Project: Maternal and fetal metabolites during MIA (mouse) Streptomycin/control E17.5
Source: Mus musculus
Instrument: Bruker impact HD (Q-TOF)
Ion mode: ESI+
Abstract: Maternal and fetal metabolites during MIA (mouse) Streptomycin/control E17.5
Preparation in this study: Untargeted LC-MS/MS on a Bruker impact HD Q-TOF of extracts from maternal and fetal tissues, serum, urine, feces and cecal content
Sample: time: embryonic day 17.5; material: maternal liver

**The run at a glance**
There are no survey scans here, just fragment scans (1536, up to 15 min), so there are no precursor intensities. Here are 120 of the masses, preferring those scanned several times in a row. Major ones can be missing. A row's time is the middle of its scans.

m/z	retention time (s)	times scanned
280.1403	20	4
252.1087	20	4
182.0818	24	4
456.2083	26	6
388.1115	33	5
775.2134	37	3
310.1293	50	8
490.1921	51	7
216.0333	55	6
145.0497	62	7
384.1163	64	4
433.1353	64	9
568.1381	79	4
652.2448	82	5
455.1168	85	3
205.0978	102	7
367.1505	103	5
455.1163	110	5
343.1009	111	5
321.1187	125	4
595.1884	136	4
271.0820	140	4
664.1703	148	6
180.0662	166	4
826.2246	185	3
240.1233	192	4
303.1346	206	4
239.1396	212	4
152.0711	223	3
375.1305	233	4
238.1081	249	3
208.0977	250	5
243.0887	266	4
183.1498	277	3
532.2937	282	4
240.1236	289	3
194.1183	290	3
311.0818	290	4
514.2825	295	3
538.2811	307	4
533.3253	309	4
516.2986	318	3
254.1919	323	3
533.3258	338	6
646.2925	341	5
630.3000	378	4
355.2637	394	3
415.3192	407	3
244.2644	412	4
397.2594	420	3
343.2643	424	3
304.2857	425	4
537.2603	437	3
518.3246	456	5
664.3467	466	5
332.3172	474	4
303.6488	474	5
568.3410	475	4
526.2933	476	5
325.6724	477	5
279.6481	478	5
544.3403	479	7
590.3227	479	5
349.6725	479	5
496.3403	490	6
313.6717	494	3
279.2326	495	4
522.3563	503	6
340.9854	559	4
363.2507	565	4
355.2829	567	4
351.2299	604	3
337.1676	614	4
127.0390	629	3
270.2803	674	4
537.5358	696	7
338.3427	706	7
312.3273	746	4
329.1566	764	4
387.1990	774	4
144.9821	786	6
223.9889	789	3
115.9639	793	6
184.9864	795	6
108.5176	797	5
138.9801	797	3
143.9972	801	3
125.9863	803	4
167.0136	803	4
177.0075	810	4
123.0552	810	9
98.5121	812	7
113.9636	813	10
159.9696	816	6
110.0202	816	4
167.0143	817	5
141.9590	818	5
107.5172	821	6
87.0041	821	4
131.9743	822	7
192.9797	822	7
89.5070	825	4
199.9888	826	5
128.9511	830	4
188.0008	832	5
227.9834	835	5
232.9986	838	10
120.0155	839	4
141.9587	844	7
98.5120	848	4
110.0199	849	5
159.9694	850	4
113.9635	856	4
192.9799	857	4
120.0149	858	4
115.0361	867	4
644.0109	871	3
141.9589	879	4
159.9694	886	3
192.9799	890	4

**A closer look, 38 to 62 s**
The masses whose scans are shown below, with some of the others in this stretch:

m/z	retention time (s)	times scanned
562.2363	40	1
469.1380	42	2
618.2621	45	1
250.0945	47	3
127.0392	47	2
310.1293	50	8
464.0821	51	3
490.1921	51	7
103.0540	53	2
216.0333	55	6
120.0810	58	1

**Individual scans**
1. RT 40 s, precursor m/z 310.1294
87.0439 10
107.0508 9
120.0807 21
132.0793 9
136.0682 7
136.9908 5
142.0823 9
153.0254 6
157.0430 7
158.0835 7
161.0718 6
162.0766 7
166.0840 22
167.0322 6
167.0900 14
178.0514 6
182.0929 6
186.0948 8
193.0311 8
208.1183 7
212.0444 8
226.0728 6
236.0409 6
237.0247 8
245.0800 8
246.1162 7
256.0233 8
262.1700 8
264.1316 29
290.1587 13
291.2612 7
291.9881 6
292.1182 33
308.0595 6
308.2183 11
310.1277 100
Best ion formula, uncertain: C15H20NO6+.

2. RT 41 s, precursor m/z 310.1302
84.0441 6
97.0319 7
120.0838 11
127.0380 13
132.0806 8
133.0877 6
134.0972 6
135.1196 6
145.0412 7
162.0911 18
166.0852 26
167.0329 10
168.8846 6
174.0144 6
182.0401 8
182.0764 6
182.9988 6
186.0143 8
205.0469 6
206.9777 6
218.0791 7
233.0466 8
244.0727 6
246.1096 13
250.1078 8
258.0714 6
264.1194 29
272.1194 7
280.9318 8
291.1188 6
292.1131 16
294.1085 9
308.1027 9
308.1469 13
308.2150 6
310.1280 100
The ion is C15H20NO6+. This scan alone may not settle the call.

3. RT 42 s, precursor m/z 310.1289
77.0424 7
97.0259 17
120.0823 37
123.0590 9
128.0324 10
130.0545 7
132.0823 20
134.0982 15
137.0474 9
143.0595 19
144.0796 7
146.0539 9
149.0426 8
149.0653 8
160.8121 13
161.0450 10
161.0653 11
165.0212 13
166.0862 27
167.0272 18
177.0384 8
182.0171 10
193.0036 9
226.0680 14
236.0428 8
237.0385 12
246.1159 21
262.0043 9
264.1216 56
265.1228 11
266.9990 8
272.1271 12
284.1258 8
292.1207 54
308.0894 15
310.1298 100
Likely formula C15H19NO6 ([M+H]+, ion C15H20NO6+).

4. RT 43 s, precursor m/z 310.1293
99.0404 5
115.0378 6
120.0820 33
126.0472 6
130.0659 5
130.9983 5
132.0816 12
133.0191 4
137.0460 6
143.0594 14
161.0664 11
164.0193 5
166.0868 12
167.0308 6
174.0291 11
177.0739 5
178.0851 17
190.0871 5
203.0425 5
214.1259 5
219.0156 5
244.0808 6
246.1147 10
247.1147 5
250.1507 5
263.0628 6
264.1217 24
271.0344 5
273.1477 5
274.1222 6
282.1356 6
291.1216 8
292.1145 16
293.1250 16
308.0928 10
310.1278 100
The ion is C15H20NO6+. Confidence 0.92.
Peaks: 310.1278 = C15H20NO6+ (precursor) | 282.1356 = C14H20NO5+ | 264.1217 = C14H18NO4+ | 246.1147 = C14H16NO3+ | 244.0808 = C10H14NO6+ | 190.0871 = C11H12NO2+ | 166.0868 = C9H12NO2+ | 164.0193 = C4H6NO6+ | 137.0460 = C4H9O5+ | 132.0816 = C9H10N+ | 130.9983 = C4H3O5+ | 130.0659 = C9H8N+ | 120.0820 = C8H10N+

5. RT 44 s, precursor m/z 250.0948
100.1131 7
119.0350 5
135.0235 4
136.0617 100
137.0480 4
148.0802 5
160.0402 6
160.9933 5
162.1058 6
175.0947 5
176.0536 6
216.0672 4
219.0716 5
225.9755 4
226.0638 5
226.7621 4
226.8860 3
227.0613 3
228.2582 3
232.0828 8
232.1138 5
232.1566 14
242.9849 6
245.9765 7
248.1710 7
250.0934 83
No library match. No confident formula. Small ions: 100.1131 C6H14N+.

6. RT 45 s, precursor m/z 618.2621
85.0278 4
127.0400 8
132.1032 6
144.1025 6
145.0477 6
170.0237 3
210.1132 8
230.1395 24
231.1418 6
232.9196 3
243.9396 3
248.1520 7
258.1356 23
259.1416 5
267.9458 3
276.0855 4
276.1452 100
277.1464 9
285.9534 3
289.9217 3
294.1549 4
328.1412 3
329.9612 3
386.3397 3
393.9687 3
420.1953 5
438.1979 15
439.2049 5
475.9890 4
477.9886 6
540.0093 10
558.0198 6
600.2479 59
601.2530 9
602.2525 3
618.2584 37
Likely formula C24H43NO17 ([M+H]+, ion C24H44NO17+). Confidence 0.85.
Peaks: 618.2584 = C24H44NO17+ (precursor) | 600.2479 = C24H42NO16+ | 438.1979 = C18H32NO11+ | 276.1452 = C12H22NO6+ | 276.0855 = C14H14NO5+ | 258.1356 = C12H20NO5+ | 230.1395 = C11H20NO4+ | 210.1132 = C11H16NO3+ | 144.1025 = C7H14NO2+ | 132.1032 = C6H14NO2+ | 127.0400 = C6H7O3+

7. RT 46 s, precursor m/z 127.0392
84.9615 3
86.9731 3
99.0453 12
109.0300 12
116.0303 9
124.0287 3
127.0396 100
The ion is C6H7O3+.

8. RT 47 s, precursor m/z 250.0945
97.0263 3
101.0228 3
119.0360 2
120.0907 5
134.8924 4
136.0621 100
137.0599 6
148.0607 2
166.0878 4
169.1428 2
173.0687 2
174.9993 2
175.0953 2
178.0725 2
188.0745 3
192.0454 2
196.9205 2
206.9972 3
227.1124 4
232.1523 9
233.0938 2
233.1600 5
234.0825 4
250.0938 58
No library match. No confident formula.

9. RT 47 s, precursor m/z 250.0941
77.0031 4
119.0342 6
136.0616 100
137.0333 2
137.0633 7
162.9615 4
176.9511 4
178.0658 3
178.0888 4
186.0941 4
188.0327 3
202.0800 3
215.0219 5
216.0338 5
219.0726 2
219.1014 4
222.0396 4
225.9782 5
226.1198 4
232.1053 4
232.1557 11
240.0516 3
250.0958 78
Best ion formula, uncertain: C10H12N5O3+. Another ion of the same compound would help confirm this. Confidence 0.75.
Peaks: 250.0958 = C10H12N5O3+ (precursor) | 136.0616 = C5H6N5+ | 119.0342 = C5H3N4+

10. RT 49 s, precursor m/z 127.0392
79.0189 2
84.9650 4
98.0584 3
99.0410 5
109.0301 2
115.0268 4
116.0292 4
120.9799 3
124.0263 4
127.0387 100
The ion is C6H7O3+.

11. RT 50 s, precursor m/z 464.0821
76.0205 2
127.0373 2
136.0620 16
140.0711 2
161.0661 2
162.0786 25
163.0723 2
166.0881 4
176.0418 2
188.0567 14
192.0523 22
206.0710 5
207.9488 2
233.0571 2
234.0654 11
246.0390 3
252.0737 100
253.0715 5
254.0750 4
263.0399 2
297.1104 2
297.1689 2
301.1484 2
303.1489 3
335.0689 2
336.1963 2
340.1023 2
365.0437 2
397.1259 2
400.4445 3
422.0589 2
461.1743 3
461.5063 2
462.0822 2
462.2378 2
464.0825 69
Tentative: 2-[[9-[(2S,3S,4R,5R)-3,4-dihydroxy-5-(phosphonooxymethyl)oxolan-2-yl]purin-6-yl]amino]butanedioic acid (C14H18N5O11P, [M+H]+), O=C(O)C(CC(=O)O)Nc1ncnc2c1ncn2C1OC(COP(=O)(O)O)C(O)C1O, or a close isomer. Class: Nucleosides, nucleotides, and analogues > Purine nucleotides.

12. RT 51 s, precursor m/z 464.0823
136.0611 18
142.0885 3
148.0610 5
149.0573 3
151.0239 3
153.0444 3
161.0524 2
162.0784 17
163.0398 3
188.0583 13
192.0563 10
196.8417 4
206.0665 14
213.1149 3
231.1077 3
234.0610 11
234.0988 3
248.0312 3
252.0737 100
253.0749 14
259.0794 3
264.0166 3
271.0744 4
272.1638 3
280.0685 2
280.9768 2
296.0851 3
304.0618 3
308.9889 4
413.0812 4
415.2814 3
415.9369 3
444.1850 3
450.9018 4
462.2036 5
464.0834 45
[M+H]+ of C14H18N5O11P. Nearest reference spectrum 2-[[9-[(2S,3S,4R,5R)-3,4-dihydroxy-5-(phosphonooxymethyl)oxolan-2-yl]purin-6-yl]amino]butanedioic acid, O=C(O)CC(Nc1ncnc2c1ncn2C1OC(COP(=O)(O)O)C(O)C1O)C(=O)O; the fit is partial, so an isomer is as likely. Class: Nucleosides, nucleotides, and analogues > Purine nucleotides.

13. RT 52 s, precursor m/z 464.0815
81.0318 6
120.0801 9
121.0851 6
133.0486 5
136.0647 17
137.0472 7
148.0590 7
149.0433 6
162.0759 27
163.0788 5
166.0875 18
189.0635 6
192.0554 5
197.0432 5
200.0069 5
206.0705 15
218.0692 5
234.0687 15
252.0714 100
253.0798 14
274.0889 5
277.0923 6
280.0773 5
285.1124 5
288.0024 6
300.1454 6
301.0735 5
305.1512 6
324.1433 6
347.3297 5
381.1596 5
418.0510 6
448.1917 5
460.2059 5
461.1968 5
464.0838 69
The ion is C14H19N5O11P+. Confidence 0.94.
Peaks: 464.0838 = C14H19N5O11P+ (precursor) | 288.0024 = C8H7N3O7P+ | 285.1124 = C11H18N4O3P+ | 280.0773 = C8H14N3O8+ | 166.0875 = C9H12NO2+ | 162.0759 = C6H12NO4+ | 120.0801 = C8H10N+

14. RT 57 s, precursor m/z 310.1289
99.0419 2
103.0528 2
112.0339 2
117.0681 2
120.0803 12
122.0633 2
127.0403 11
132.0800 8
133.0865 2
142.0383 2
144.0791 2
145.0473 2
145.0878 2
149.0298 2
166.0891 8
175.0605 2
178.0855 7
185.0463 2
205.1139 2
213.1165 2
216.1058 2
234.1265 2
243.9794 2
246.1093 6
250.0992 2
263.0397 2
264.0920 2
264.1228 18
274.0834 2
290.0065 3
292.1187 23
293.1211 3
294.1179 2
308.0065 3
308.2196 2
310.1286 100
The ion is C15H20NO6+. Confidence 0.94.
Peaks: 310.1286 = C15H20NO6+ (precursor) | 292.1187 = C15H18NO5+ | 264.1228 = C14H18NO4+ | 185.0463 = C8H9O5+ | 178.0855 = C10H12NO2+ | 175.0605 = C7H11O5+ | 133.0865 = C6H13O3+ | 132.0800 = C9H10N+ | 127.0403 = C6H7O3+ | 120.0803 = C8H10N+

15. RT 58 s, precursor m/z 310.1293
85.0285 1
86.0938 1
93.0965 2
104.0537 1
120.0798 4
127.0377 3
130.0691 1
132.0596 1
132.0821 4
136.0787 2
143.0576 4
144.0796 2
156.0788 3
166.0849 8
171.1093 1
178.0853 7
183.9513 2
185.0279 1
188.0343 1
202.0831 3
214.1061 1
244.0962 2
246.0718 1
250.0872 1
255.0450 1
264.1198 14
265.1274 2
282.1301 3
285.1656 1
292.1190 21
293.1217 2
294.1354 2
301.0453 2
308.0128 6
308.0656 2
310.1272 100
The ion is C15H20NO6+. Confidence 0.95.
Peaks: 310.1272 = C15H20NO6+ (precursor) | 292.1190 = C15H18NO5+ | 244.0962 = C14H14NO3+ | 178.0853 = C10H12NO2+ | 132.0821 = C9H10N+ | 120.0798 = C8H10N+ | 85.0285 = C4H5O2+

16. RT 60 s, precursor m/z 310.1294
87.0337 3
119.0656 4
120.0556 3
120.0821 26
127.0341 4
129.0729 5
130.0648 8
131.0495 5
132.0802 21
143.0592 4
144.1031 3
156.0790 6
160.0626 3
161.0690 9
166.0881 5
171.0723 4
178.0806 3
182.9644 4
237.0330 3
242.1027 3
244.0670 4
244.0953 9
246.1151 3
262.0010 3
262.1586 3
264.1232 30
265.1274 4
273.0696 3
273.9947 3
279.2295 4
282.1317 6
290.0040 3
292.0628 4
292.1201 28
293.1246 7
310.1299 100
The ion is C15H20NO6+. Confidence 0.99.
Peaks: 310.1299 = C15H20NO6+ (precursor) | 292.1201 = C15H18NO5+ | 264.1232 = C14H18NO4+ | 246.1151 = C14H16NO3+ | 242.1027 = C11H16NO5+ | 144.1031 = C7H14NO2+ | 132.0802 = C9H10N+ | 131.0495 = C9H7O+ | 130.0648 = C9H8N+ | 120.0821 = C8H10N+
Ranked candidates for C15H21NO7 [M+H-H2O]+: O=CC(NC(Cc1ccccc1)C(=O)O)C(O)C(O)C(O)CO: 0.29 | something else: 0.71

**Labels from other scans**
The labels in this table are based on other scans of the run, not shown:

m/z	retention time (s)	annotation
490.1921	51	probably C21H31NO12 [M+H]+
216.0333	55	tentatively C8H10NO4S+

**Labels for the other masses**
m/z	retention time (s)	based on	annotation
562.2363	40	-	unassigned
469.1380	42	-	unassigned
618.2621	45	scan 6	probably C24H43NO17 [M+H]+
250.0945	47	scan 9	tentatively C10H12N5O3+
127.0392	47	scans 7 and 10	probably C6H7O3+
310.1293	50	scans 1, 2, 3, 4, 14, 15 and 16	probably C15H19NO6 [M+H]+
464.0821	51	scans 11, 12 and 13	tentatively 2-[[9-[(2S,3S,4R,5R)-3,4-dihydroxy-5-(phosphonooxymethyl)oxolan-2-yl]purin-6-yl]amino]butanedioic acid or an isomer, C14H18N5O11P [M+H]+
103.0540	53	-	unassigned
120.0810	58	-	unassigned